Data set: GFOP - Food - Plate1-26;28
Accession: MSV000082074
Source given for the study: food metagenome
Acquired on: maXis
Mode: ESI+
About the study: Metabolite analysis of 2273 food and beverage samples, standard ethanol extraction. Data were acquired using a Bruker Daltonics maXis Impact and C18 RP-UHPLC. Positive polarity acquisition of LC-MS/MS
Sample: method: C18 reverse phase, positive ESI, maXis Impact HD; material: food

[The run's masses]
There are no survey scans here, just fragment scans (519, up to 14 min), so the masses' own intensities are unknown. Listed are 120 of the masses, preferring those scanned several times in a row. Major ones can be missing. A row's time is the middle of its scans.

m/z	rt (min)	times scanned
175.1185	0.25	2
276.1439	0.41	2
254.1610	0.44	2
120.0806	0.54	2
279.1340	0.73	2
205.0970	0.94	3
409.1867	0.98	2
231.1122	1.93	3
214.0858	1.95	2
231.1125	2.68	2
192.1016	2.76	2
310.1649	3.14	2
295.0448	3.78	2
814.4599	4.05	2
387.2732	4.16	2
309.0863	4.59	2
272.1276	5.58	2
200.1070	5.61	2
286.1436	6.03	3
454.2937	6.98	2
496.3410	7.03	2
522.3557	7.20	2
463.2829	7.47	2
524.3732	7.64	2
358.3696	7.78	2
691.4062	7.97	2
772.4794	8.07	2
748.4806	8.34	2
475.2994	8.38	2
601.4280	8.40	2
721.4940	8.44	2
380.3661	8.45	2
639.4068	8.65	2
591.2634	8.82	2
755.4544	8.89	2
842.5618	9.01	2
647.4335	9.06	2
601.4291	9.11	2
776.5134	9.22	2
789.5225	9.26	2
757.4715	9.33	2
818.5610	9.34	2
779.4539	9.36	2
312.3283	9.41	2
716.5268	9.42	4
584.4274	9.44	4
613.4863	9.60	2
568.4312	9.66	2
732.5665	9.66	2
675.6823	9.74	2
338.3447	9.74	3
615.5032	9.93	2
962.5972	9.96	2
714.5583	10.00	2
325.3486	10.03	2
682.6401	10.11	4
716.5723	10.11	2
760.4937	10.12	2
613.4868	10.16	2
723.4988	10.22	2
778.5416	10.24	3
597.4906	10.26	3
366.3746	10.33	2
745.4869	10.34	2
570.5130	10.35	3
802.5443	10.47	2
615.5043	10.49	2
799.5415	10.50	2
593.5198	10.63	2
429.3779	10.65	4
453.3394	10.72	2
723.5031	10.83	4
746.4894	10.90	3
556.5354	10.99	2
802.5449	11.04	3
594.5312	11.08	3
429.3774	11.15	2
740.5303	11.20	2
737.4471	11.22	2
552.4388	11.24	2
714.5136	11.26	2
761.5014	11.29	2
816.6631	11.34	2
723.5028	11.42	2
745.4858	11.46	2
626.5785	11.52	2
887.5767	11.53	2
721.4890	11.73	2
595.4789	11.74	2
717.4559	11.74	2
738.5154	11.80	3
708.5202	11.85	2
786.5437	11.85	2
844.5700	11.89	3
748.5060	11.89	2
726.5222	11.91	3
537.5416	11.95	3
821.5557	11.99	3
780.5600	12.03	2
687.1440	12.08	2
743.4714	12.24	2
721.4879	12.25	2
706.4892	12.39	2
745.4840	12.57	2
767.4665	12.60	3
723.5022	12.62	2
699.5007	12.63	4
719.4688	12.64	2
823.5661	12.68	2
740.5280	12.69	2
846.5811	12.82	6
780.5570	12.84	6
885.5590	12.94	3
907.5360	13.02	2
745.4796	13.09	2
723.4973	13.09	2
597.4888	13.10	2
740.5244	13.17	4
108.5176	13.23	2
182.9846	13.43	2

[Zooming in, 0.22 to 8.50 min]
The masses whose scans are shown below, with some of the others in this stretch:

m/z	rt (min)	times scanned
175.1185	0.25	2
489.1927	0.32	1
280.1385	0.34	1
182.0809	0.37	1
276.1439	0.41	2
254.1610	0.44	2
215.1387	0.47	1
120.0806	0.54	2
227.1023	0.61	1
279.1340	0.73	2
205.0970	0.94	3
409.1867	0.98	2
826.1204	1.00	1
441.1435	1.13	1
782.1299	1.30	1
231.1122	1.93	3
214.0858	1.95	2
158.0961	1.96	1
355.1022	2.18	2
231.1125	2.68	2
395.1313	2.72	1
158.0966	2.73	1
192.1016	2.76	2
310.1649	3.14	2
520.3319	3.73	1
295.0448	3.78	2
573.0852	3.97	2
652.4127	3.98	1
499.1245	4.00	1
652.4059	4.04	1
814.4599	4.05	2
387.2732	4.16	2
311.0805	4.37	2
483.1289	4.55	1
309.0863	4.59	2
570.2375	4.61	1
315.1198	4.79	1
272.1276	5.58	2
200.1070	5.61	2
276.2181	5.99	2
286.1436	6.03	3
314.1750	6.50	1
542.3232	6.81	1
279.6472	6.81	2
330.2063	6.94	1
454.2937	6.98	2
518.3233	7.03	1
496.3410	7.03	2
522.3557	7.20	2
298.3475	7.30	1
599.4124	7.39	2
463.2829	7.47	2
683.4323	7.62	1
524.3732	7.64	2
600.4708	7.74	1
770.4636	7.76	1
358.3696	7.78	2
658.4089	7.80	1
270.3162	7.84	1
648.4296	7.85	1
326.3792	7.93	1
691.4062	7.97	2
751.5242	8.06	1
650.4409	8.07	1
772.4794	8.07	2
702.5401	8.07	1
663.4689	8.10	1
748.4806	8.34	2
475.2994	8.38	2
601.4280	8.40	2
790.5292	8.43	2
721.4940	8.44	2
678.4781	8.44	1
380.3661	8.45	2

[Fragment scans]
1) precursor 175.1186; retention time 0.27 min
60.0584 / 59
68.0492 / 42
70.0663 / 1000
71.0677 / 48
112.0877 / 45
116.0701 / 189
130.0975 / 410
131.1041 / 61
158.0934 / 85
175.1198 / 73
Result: Likely Arginine, NC(N)=NCCCC(N)C(=O)O (C6H14N4O2, [M+H]+).

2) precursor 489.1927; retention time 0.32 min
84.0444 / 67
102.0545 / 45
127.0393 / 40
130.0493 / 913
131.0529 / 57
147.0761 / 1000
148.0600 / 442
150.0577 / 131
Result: Small ions: 130.0493 C5H8NO3+, 84.0444 C4H6NO+. Formula: undetermined. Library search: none.

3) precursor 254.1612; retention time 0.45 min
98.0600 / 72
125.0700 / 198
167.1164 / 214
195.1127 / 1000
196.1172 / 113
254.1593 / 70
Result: [M+H]+ of C11H19N5O2; a weak lead is Verpacamide A, NC(N)=NCCCC1NC(=O)C2CCCN2C1=O or something close to it. Likely class: Carboxylic acids and derivatives.
Annotated peaks: m/z 254.1593 C11H20N5O2+ precursor | m/z 195.1127 C10H15N2O2+ | m/z 125.0700 C6H9N2O+ | m/z 98.0600 C5H8NO+

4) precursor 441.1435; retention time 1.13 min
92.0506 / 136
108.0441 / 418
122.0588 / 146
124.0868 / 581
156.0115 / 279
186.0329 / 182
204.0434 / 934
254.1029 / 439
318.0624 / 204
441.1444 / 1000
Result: Likely Cc1cc(C)nc(NS(=O)(=O)c2ccc(NC3OC(CO)C(O)C(O)C3O)cc2)n1 (C18H24N4O7S, [M+H]+). Likely class: Benzene and substituted derivatives.
Annotated peaks: m/z 441.1444 C18H25N4O7S+ precursor | m/z 254.1029 C12H16NO5+ from *c1ccc(NC2OC(CO)C(O)C(O)C2O)cc1 | m/z 156.0115 C6H6NO2S+ | m/z 124.0868 C6H10N3+ from *Nc1nc(C)cc(C)n1 | m/z 108.0441 C6H6NO+ | m/z 92.0506 C6H6N+
Structure candidates for C18H24N4O7S [M+H]+, most likely first: Cc1cc(C)nc(NS(=O)(=O)c2ccc(NC3OC(CO)C(O)C(O)C3O)cc2)n1: 76% | none of these: 24%

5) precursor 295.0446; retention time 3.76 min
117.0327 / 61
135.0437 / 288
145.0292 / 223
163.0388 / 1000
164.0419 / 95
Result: Composition C13H11O8+; not identified further. Likely class: Cinnamic acids and derivatives.
Annotated peaks: m/z 163.0388 C9H7O3+ | m/z 145.0292 C9H5O2+ | m/z 135.0437 C8H7O2+ | m/z 117.0327 C8H5O+

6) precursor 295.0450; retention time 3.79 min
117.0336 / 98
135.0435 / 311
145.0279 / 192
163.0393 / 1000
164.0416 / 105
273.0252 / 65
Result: Composition C13H11O8+; not identified further. Likely class: Cinnamic acids and derivatives.
Annotated peaks: m/z 163.0393 C9H7O3+ | m/z 145.0279 C9H5O2+ | m/z 135.0435 C8H7O2+ | m/z 117.0336 C8H5O+

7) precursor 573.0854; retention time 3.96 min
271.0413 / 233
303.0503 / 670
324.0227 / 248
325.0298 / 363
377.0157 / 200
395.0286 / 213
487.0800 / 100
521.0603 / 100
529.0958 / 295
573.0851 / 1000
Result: Likely Quercetin 3-O-malonylglucoside, O=C(O)CC(=O)OCC1OC(Oc2c(-c3ccc(O)c(O)c3)oc3cc(O)cc(O)c3c2=O)C(O)C(O)C1O or a close isomer (C24H22O15, [M+Na]+). Likely class: Flavonoids.
Annotated peaks: m/z 573.0851 C24H22NaO15+ precursor | m/z 529.0958 C23H22NaO13+ | m/z 377.0157 C16H9O11+ | m/z 325.0298 C15H10NaO7+ | m/z 324.0227 C15H9NaO7+• | m/z 303.0503 C15H11O7+ | m/z 271.0413 C9H12NaO8+

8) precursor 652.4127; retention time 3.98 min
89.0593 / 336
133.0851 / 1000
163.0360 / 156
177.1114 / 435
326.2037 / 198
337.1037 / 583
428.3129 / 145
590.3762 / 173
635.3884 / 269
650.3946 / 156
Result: [M+NH4]+ of C28H58O15; best candidate, uncertain: HO-PEG14-OH, OCCOCCOCCOCCOCCOCCOCCOCCOCCOCCOCCOCCOCCOCCO.
Annotated peaks: m/z 635.3884 C28H59O15+ | m/z 590.3762 C26H56NO13+ | m/z 326.2037 C25H26+• | m/z 177.1114 C8H17O4+ | m/z 133.0851 C6H13O3+ | m/z 89.0593 C4H9O2+
Structure candidates for C28H58O15 [M+NH4]+, most likely first: HO-PEG14-OH, OCCOCCOCCOCCOCCOCCOCCOCCOCCOCCOCCOCCOCCOCCO: 58% | none of these: 42%

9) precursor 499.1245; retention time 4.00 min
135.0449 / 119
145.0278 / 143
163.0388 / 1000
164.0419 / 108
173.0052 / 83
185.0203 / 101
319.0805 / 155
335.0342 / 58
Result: [M+H-H2O]+ of C25H24O12; best candidate, uncertain: Isochlorogenic acid A, O=C(C=Cc1ccc(O)c(O)c1)OC1CC(O)(C(=O)O)CC(OC(=O)C=Cc2ccc(O)c(O)c2)C1O.
Annotated peaks: m/z 319.0805 C16H15O7+ | m/z 163.0388 C9H7O3+ | m/z 145.0278 C9H5O2+ | m/z 135.0449 C8H7O2+
Structure candidates, most likely first: Isochlorogenic acid A, O=C(C=Cc1ccc(O)c(O)c1)OC1CC(O)(C(=O)O)CC(OC(=O)C=Cc2ccc(O)c(O)c2)C1O as [M+H-H2O]+: 63% | 3,4-di-O-caffeoylquinic acid, O=C(C=Cc1ccc(O)c(O)c1)OC1CC(O)(C(=O)O)CC(O)C1OC(=O)C=Cc1ccc(O)c(O)c1 as [M+H-H2O]+: 6% | Cynarin, O=C(C=Cc1ccc(O)c(O)c1)OC1CC(OC(=O)C=Cc2ccc(O)c(O)c2)(C(=O)O)CC(O)C1O as [M+H-H2O]+: 6% | 3,4-Dicaffeoyl-1,5-quinolactone, O=C(C=Cc1ccc(O)c(O)c1)OC1CC2(O)CC(OC2=O)C1OC(=O)C=Cc1ccc(O)c(O)c1 as [M+H]+: 5% | none of these: 20%

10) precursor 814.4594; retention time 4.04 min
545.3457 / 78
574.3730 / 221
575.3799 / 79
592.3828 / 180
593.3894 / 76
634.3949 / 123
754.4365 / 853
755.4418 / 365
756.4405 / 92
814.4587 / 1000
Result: Precursor loses C2H4O2 to 754.4365, C6H12O6 to 634.3949. Formula: undetermined. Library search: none.

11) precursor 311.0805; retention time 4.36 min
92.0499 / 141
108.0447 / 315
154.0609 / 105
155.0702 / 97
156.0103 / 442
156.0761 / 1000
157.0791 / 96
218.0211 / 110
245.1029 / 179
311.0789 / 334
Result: Likely Sulfadimethoxine, COc1cc(NS(=O)(=O)c2ccc(N)cc2)nc(OC)n1 (C12H14N4O4S, [M+H]+).
Annotated peaks: m/z 311.0789 C12H15N4O4S+ precursor | m/z 245.1029 C12H13N4O2+ | m/z 156.0761 C6H10N3O2+ from *Nc1cc(OC)nc(OC)n1 | m/z 156.0103 C6H6NO2S+ from *S(=O)(=O)c1ccc(N)cc1 | m/z 155.0702 C8H11O3+ | m/z 154.0609 C6H8N3O2+ from *Nc1cc(OC)nc(OC)n1 | m/z 108.0447 C6H6NO+ | m/z 92.0499 C6H6N+ from *c1ccc(N)cc1
Structure candidates for C12H14N4O4S [M+H]+, most likely first: Sulfadimethoxine, COc1cc(NS(=O)(=O)c2ccc(N)cc2)nc(OC)n1: 79% | sulphamoprine, COc1cc(OC)nc(NS(=O)(=O)c2ccc(N)cc2)n1: 9% | Sulfadoxine, COc1ncnc(NS(=O)(=O)c2ccc(N)cc2)c1OC: 5% | none of these: 7%

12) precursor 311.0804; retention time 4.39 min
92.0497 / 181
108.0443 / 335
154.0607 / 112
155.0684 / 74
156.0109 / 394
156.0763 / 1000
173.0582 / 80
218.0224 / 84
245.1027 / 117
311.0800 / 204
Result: Likely Sulfadimethoxine, COc1cc(NS(=O)(=O)c2ccc(N)cc2)nc(OC)n1 (C12H14N4O4S, [M+H]+). Likely class: Benzene and substituted derivatives.
Annotated peaks: m/z 311.0800 C12H15N4O4S+ precursor | m/z 245.1027 C12H13N4O2+ | m/z 218.0224 C6H8N3O4S+ from *S(=O)(=O)Nc1cc(OC)nc(OC)n1 | m/z 156.0763 C6H10N3O2+ from *Nc1cc(OC)nc(OC)n1 | m/z 156.0109 C6H6NO2S+ from *S(=O)(=O)c1ccc(N)cc1 | m/z 154.0607 C6H8N3O2+ from *Nc1cc(OC)nc(OC)n1 | m/z 108.0443 C6H6NO+ | m/z 92.0497 C6H6N+ from *c1ccc(N)cc1
Structure candidates for C12H14N4O4S [M+H]+, most likely first: Sulfadimethoxine, COc1cc(NS(=O)(=O)c2ccc(N)cc2)nc(OC)n1: 79% | sulphamoprine, COc1cc(OC)nc(NS(=O)(=O)c2ccc(N)cc2)n1: 9% | Sulfadoxine, COc1ncnc(NS(=O)(=O)c2ccc(N)cc2)c1OC: 5% | none of these: 7%

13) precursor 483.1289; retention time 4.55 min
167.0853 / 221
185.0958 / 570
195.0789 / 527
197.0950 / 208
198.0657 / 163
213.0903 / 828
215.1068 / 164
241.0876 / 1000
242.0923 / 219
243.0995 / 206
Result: Tentative composition C25H23O10+.
Annotated peaks: m/z 243.0995 C15H15O3+ | m/z 215.1068 C14H15O2+ | m/z 213.0903 C14H13O2+ | m/z 198.0657 C13H10O2+• | m/z 197.0950 C14H13O+ | m/z 195.0789 C14H11O+ | m/z 185.0958 C13H13O+ | m/z 167.0853 C13H11+

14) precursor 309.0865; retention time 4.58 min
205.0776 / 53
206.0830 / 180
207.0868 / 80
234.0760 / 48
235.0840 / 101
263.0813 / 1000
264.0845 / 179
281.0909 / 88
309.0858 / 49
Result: Likely Flazin, O=C(O)c1cc2c([nH]c3ccccc32)c(-c2ccc(CO)o2)n1 (C17H12N2O4, [M+H]+). Likely class: Harmala alkaloids.
Annotated peaks: m/z 309.0858 C17H13N2O4+ precursor | m/z 281.0909 C16H13N2O3+ | m/z 263.0813 C16H11N2O2+ | m/z 206.0830 C14H10N2+•
Structure candidates for C17H12N2O4 [M+H]+, most likely first: Flazin, O=C(O)c1cc2c([nH]c3ccccc32)c(-c2ccc(CO)o2)n1: 81% | none of these: 19%

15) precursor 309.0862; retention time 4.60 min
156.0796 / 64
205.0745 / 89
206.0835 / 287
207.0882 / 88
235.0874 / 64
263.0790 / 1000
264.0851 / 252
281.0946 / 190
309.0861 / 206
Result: Likely Flazin, O=C(O)c1cc2c([nH]c3ccccc32)c(-c2ccc(CO)o2)n1 (C17H12N2O4, [M+H]+).
Annotated peaks: m/z 309.0861 C17H13N2O4+ precursor | m/z 263.0790 C16H11N2O2+ | m/z 235.0874 C15H11N2O+ | m/z 206.0835 C14H10N2+• | m/z 205.0745 C14H9N2+ | m/z 156.0796 C11H10N+
Structure candidates for C17H12N2O4 [M+H]+, most likely first: Flazin, O=C(O)c1cc2c([nH]c3ccccc32)c(-c2ccc(CO)o2)n1: 81% | none of these: 19%

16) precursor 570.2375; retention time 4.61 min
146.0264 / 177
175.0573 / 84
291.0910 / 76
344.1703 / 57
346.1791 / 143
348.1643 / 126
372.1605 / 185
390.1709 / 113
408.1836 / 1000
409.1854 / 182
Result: Precursor loses C6H10O5 to 408.1836, C6H12O6 to 390.1709. Formula candidates: C27H40NO10S+ 0.09. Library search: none.

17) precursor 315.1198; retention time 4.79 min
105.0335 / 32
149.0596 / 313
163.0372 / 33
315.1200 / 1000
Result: Tentative composition C16H20NaO5+.
Annotated peaks: m/z 315.1200 C16H20NaO5+ precursor | m/z 163.0372 C7H8NaO3+ | m/z 149.0596 C9H9O2+ | m/z 105.0335 C7H5O+
Structure candidates for C16H20O5 [M+Na]+, most likely first: 2-[2-(2-prop-2-ynoxyethoxy)ethoxy]ethyl benzoate, C#CCOCCOCCOCCOC(=O)c1ccccc1: 11% | none of these: 89%

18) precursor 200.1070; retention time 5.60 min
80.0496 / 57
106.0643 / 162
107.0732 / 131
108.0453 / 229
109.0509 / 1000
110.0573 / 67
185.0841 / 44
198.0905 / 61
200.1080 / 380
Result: [M+H]+ of C13H13NO; a weak lead is 3-(4-methylanilino)phenol, Cc1ccc(Nc2cccc(O)c2)cc1 or something close to it. Likely class: Benzene and substituted derivatives.
Annotated peaks: m/z 200.1080 C13H14NO+ precursor | m/z 109.0509 C6H7NO+• | m/z 108.0453 C6H6NO+ | m/z 107.0732 C7H9N+• | m/z 106.0643 C7H8N+ | m/z 80.0496 C5H6N+

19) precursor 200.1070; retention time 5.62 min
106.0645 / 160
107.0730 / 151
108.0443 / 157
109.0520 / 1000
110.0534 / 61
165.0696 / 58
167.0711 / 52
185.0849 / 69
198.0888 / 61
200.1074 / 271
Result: [M+H]+ of C13H13NO; a weak lead is 3-(4-methylanilino)phenol, Cc1ccc(Nc2cccc(O)c2)cc1 or something close to it. Likely class: Benzene and substituted derivatives.
Annotated peaks: m/z 200.1074 C13H14NO+ precursor | m/z 165.0696 C13H9+ | m/z 109.0520 C6H7NO+• | m/z 108.0443 C6H6NO+ | m/z 107.0730 C7H9N+• | m/z 106.0645 C7H8N+

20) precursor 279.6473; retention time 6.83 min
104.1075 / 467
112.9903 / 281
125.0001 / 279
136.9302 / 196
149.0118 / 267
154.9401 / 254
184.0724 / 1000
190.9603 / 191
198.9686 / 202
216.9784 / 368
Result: Formula: undetermined. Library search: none.

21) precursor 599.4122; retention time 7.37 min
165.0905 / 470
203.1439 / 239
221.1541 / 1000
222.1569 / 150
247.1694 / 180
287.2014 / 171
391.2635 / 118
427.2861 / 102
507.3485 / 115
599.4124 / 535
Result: Tentative composition C40H55O4+.
Annotated peaks: m/z 599.4124 C40H55O4+ precursor | m/z 507.3485 C33H47O4+ | m/z 427.2861 C27H39O4+ | m/z 391.2635 C27H35O2+ | m/z 287.2014 C19H27O2+ | m/z 247.1694 C16H23O2+ | m/z 221.1541 C14H21O2+ | m/z 203.1439 C14H19O+ | m/z 165.0905 C10H13O2+

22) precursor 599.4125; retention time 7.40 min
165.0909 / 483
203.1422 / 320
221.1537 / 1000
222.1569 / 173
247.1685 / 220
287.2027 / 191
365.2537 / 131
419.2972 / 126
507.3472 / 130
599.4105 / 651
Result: Tentative composition C40H55O4+. Likely class: Prenol lipids.
Annotated peaks: m/z 599.4105 C40H55O4+ precursor | m/z 507.3472 C33H47O4+ | m/z 247.1685 C16H23O2+ | m/z 221.1537 C14H21O2+ | m/z 203.1422 C14H19O+ | m/z 165.0909 C10H13O2+

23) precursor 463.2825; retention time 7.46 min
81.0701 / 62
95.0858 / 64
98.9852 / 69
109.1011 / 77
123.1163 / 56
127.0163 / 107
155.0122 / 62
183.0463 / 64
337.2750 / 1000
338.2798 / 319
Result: [M+H]+ of C23H43O7P; a weak lead is CCCCCC=CCC=CCCCCCCCC(=O)OCC(O)COP(=O)(O)OCC or something close to it. Likely class: Glycerophospholipids.
Annotated peaks: m/z 337.2750 C21H37O3+ | m/z 127.0163 C2H8O4P+ | m/z 123.1163 C9H15+ | m/z 109.1011 C8H13+ | m/z 98.9852 H4O4P+ | m/z 95.0858 C7H11+ | m/z 81.0701 C6H9+
Structure candidates for C23H43O7P [M+H]+, most likely first: CCCCCC=CCC=CCCCCCCCC(=O)OCC(O)COP(=O)(O)OCC: 41% | CCCCCC=CCC=CCCCCCCCC(=O)OC(CO)COP(=O)(O)OCC (in silico): 5% | none of these: 54%

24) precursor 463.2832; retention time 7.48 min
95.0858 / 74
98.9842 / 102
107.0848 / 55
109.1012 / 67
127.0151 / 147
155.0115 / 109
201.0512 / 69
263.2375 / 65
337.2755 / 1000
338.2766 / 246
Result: [M+H]+ of C23H43O7P; a weak lead is CCCCCC=CCC=CCCCCCCCC(=O)OCC(O)COP(=O)(O)OCC or something close to it.
Annotated peaks: m/z 337.2755 C21H37O3+ | m/z 263.2375 C18H31O+ | m/z 201.0512 C5H14O6P+ | m/z 127.0151 C2H8O4P+ | m/z 109.1012 C8H13+ | m/z 107.0848 C8H11+ | m/z 98.9842 H4O4P+ | m/z 95.0858 C7H11+
Structure candidates for C23H43O7P [M+H]+, most likely first: CCCCCC=CCC=CCCCCCCCC(=O)OCC(O)COP(=O)(O)OCC: 41% | CCCCCC=CCC=CCCCCCCCC(=O)OC(CO)COP(=O)(O)OCC (in silico): 5% | none of these: 54%

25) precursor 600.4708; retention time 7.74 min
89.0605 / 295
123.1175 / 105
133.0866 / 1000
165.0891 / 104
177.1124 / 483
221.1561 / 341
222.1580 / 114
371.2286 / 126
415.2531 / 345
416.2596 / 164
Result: [M+NH4]+ of C30H62O10; a weak lead is Polidocanol, CCCCCCCCCCCCOCCOCCOCCOCCOCCOCCOCCOCCOCCO or something close to it. Likely class: Organooxygen compounds.
Annotated peaks: m/z 415.2531 C18H39O10+ | m/z 371.2286 C16H35O9+ | m/z 177.1124 C8H17O4+ | m/z 133.0866 C6H13O3+ | m/z 123.1175 C9H15+ | m/z 89.0605 C4H9O2+

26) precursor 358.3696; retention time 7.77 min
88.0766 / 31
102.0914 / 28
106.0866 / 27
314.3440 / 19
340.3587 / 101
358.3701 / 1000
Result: Tentative composition C22H48NO2+. A better scan would help confirm this.
Annotated peaks: m/z 358.3701 C22H48NO2+ precursor | m/z 340.3587 C22H46NO+ | m/z 106.0866 C4H12NO2+ | m/z 102.0914 C5H12NO+ | m/z 88.0766 C4H10NO+
Structure candidates for C22H44O2 [M+NH4]+, most likely first: behenic-acid, CCCCCCCCCCCCCCCCCCCCCC(=O)O: 26% | none of these: 74%

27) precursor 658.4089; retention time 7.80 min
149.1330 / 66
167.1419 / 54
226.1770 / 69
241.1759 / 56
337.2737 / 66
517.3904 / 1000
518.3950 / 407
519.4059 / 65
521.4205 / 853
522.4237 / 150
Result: Precursor loses C2H8NO4P to 517.3904. Small ions: 149.1330 C11H17+. Formula candidates: C39H57NNaO6+ 0.12. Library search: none.

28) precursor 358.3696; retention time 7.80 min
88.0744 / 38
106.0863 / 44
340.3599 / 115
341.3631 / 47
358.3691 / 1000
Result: Tentative composition C22H48NO2+. A better scan would help confirm this.
Annotated peaks: m/z 358.3691 C22H48NO2+ precursor | m/z 106.0863 C4H12NO2+ | m/z 88.0744 C4H10NO+
Structure candidates, most likely first: behenic-acid, CCCCCCCCCCCCCCCCCCCCCC(=O)O as [M+NH4]+: 24% | Stearyldiethanolamine, CCCCCCCCCCCCCCCCCCN(CCO)CCO as [M+H]+: 4% | Methyl heneicosanoate, CCCCCCCCCCCCCCCCCCCCC(=O)OC as [M+NH4]+: 3% | none of these: 69%

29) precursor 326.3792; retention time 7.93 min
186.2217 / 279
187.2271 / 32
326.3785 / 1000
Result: [M]+ of C22H48N; a weak lead is Didecyl-dimethylammonium, CCCCCCCCCC[N+](C)(C)CCCCCCCCCC or something close to it. Likely class: Organonitrogen compounds. A better scan would help confirm this.
Annotated peaks: m/z 326.3785 C22H48N+ precursor | m/z 186.2217 C12H28N+

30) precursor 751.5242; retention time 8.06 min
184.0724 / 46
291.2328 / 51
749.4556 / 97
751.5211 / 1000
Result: Tentative composition C38H76N2O10P+.

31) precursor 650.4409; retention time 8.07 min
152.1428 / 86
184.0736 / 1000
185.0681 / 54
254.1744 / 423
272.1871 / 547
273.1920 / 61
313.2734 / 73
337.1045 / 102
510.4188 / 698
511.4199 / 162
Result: Probably PC 25:1;O, C33H64NO9P, as [M+H]+.
Annotated peaks: m/z 313.2734 C19H37O3+ | m/z 272.1871 C14H26NO4+ | m/z 254.1744 C14H24NO3+ | m/z 184.0736 C5H15NO4P+ | m/z 152.1428 C10H18N+

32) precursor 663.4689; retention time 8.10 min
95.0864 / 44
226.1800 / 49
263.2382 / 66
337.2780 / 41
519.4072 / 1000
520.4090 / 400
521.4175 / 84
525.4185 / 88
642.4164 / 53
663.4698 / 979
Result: Tentative composition C33H68NaO11+. This ion alone may not settle the call.
Annotated peaks: m/z 663.4698 C33H68NaO11+ precursor | m/z 519.4072 C32H55O5+ | m/z 263.2382 C18H31O+ | m/z 95.0864 C7H11+

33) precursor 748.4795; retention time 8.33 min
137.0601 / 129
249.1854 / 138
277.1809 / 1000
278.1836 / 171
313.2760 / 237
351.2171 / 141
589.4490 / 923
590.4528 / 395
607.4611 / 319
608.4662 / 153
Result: Tentative composition C38H71NO11P+.
Annotated peaks: m/z 589.4490 C36H61O6+ | m/z 351.2171 C20H31O5+ | m/z 313.2760 C22H35N+• | m/z 277.1809 C17H25O3+ | m/z 249.1854 C16H25O2+ | m/z 137.0601 C8H9O2+

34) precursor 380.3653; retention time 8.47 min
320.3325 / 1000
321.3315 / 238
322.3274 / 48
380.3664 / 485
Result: Formula candidates: C23H46N3O+ 0.11. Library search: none.

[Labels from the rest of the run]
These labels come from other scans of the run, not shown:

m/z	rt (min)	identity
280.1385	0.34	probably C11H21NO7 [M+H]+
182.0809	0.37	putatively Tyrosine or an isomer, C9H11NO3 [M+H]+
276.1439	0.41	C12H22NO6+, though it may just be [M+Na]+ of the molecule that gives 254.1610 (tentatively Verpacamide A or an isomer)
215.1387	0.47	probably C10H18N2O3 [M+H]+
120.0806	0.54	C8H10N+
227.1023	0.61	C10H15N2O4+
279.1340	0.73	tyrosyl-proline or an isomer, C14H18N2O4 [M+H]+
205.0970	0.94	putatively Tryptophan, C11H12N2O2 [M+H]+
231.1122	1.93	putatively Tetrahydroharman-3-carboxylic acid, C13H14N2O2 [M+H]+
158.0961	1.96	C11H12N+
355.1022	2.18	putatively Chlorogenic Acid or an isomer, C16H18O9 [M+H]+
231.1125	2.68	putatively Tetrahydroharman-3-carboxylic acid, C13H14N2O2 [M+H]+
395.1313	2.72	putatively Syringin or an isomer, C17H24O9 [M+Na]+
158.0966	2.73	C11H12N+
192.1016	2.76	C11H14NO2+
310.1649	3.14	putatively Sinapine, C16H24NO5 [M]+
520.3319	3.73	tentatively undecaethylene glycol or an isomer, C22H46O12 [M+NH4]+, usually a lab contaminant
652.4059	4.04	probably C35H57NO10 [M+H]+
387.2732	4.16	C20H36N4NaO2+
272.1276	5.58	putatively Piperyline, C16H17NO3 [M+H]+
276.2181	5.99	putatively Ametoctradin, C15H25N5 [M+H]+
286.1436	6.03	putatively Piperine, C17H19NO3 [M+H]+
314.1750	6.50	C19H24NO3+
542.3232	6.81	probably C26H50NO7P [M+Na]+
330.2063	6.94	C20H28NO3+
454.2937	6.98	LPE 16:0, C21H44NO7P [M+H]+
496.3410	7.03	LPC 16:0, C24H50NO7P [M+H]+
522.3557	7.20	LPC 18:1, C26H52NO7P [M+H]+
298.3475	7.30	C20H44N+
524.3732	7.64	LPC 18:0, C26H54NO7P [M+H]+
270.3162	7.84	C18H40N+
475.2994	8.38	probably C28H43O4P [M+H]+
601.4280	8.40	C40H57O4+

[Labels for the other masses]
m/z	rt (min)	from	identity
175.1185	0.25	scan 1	likely Arginine, C6H14N4O2 [M+H]+
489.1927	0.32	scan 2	unlabelled
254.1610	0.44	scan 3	tentatively Verpacamide A or an isomer, C11H19N5O2 [M+H]+
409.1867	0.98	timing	probably [2M+H]+ of the molecule that gives 205.0970 (putatively Tryptophan)
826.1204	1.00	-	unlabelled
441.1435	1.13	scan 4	likely Cc1cc(C)nc(NS(=O)(=O)c2ccc(NC3OC(CO)C(O)C(O)C3O)cc2)n1, C18H24N4O7S [M+H]+
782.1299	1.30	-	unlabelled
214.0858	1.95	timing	probably [M+H-NH3]+ of the molecule that gives 231.1122 (putatively Tetrahydroharman-3-carboxylic acid)
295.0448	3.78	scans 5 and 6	C13H11O8+
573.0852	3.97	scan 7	likely Quercetin 3-O-malonylglucoside or an isomer, C24H22O15 [M+Na]+
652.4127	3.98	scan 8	tentatively HO-PEG14-OH, C28H58O15 [M+NH4]+, usually a lab contaminant
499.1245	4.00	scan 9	tentatively Isochlorogenic acid A, C25H24O12 [M+H-H2O]+
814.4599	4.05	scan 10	unlabelled
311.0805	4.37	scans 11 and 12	likely Sulfadimethoxine, C12H14N4O4S [M+H]+, often an added standard
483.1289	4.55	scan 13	tentatively C25H23O10+
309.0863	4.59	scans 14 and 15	likely Flazin, C17H12N2O4 [M+H]+
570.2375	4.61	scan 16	unlabelled
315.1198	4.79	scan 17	tentatively C16H20NaO5+
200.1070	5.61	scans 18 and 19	tentatively 3-(4-methylanilino)phenol or an isomer, C13H13NO [M+H]+
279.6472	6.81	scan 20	unlabelled
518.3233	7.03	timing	probably [M+Na]+ of the molecule that gives 496.3410 (LPC 16:0)
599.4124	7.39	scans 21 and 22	tentatively C40H55O4+
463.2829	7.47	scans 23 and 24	tentatively CCCCCC=CCC=CCCCCCCCC(=O)OCC(O)COP(=O)(O)OCC or an isomer, C23H43O7P [M+H]+
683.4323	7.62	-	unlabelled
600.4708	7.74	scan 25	tentatively Polidocanol or an isomer, C30H62O10 [M+NH4]+, usually a lab contaminant
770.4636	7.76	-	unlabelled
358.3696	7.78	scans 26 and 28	tentatively C22H48NO2+
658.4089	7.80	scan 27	unlabelled
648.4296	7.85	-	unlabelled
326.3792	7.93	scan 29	tentatively Didecyl-dimethylammonium or an isomer, C22H48N [M]+, usually a lab contaminant
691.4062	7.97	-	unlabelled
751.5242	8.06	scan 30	tentatively C38H76N2O10P+
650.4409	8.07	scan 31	likely PC 25:1;O, C33H64NO9P [M+H]+
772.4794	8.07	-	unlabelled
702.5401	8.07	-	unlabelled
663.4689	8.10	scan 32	tentatively C33H68NaO11+
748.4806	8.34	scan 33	tentatively C38H71NO11P+
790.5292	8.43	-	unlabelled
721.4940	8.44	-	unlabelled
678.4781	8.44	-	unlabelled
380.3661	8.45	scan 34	unlabelled

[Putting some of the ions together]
- At 0.94 min, 2 masses probably come from one molecule, putatively Tryptophan (C11H12N2O2): 205.0970 [M+H]+ and 409.1867 [2M+H]+.
- At 1.93 min, 2 masses probably come from one molecule, putatively Tetrahydroharman-3-carboxylic acid (C13H14N2O2): 231.1122 [M+H]+ and 214.0858 [M+H-NH3]+.
- At 7.03 min, 2 masses probably come from one molecule, LPC 16:0 (C24H50NO7P): 496.3410 [M+H]+ and 518.3233 [M+Na]+.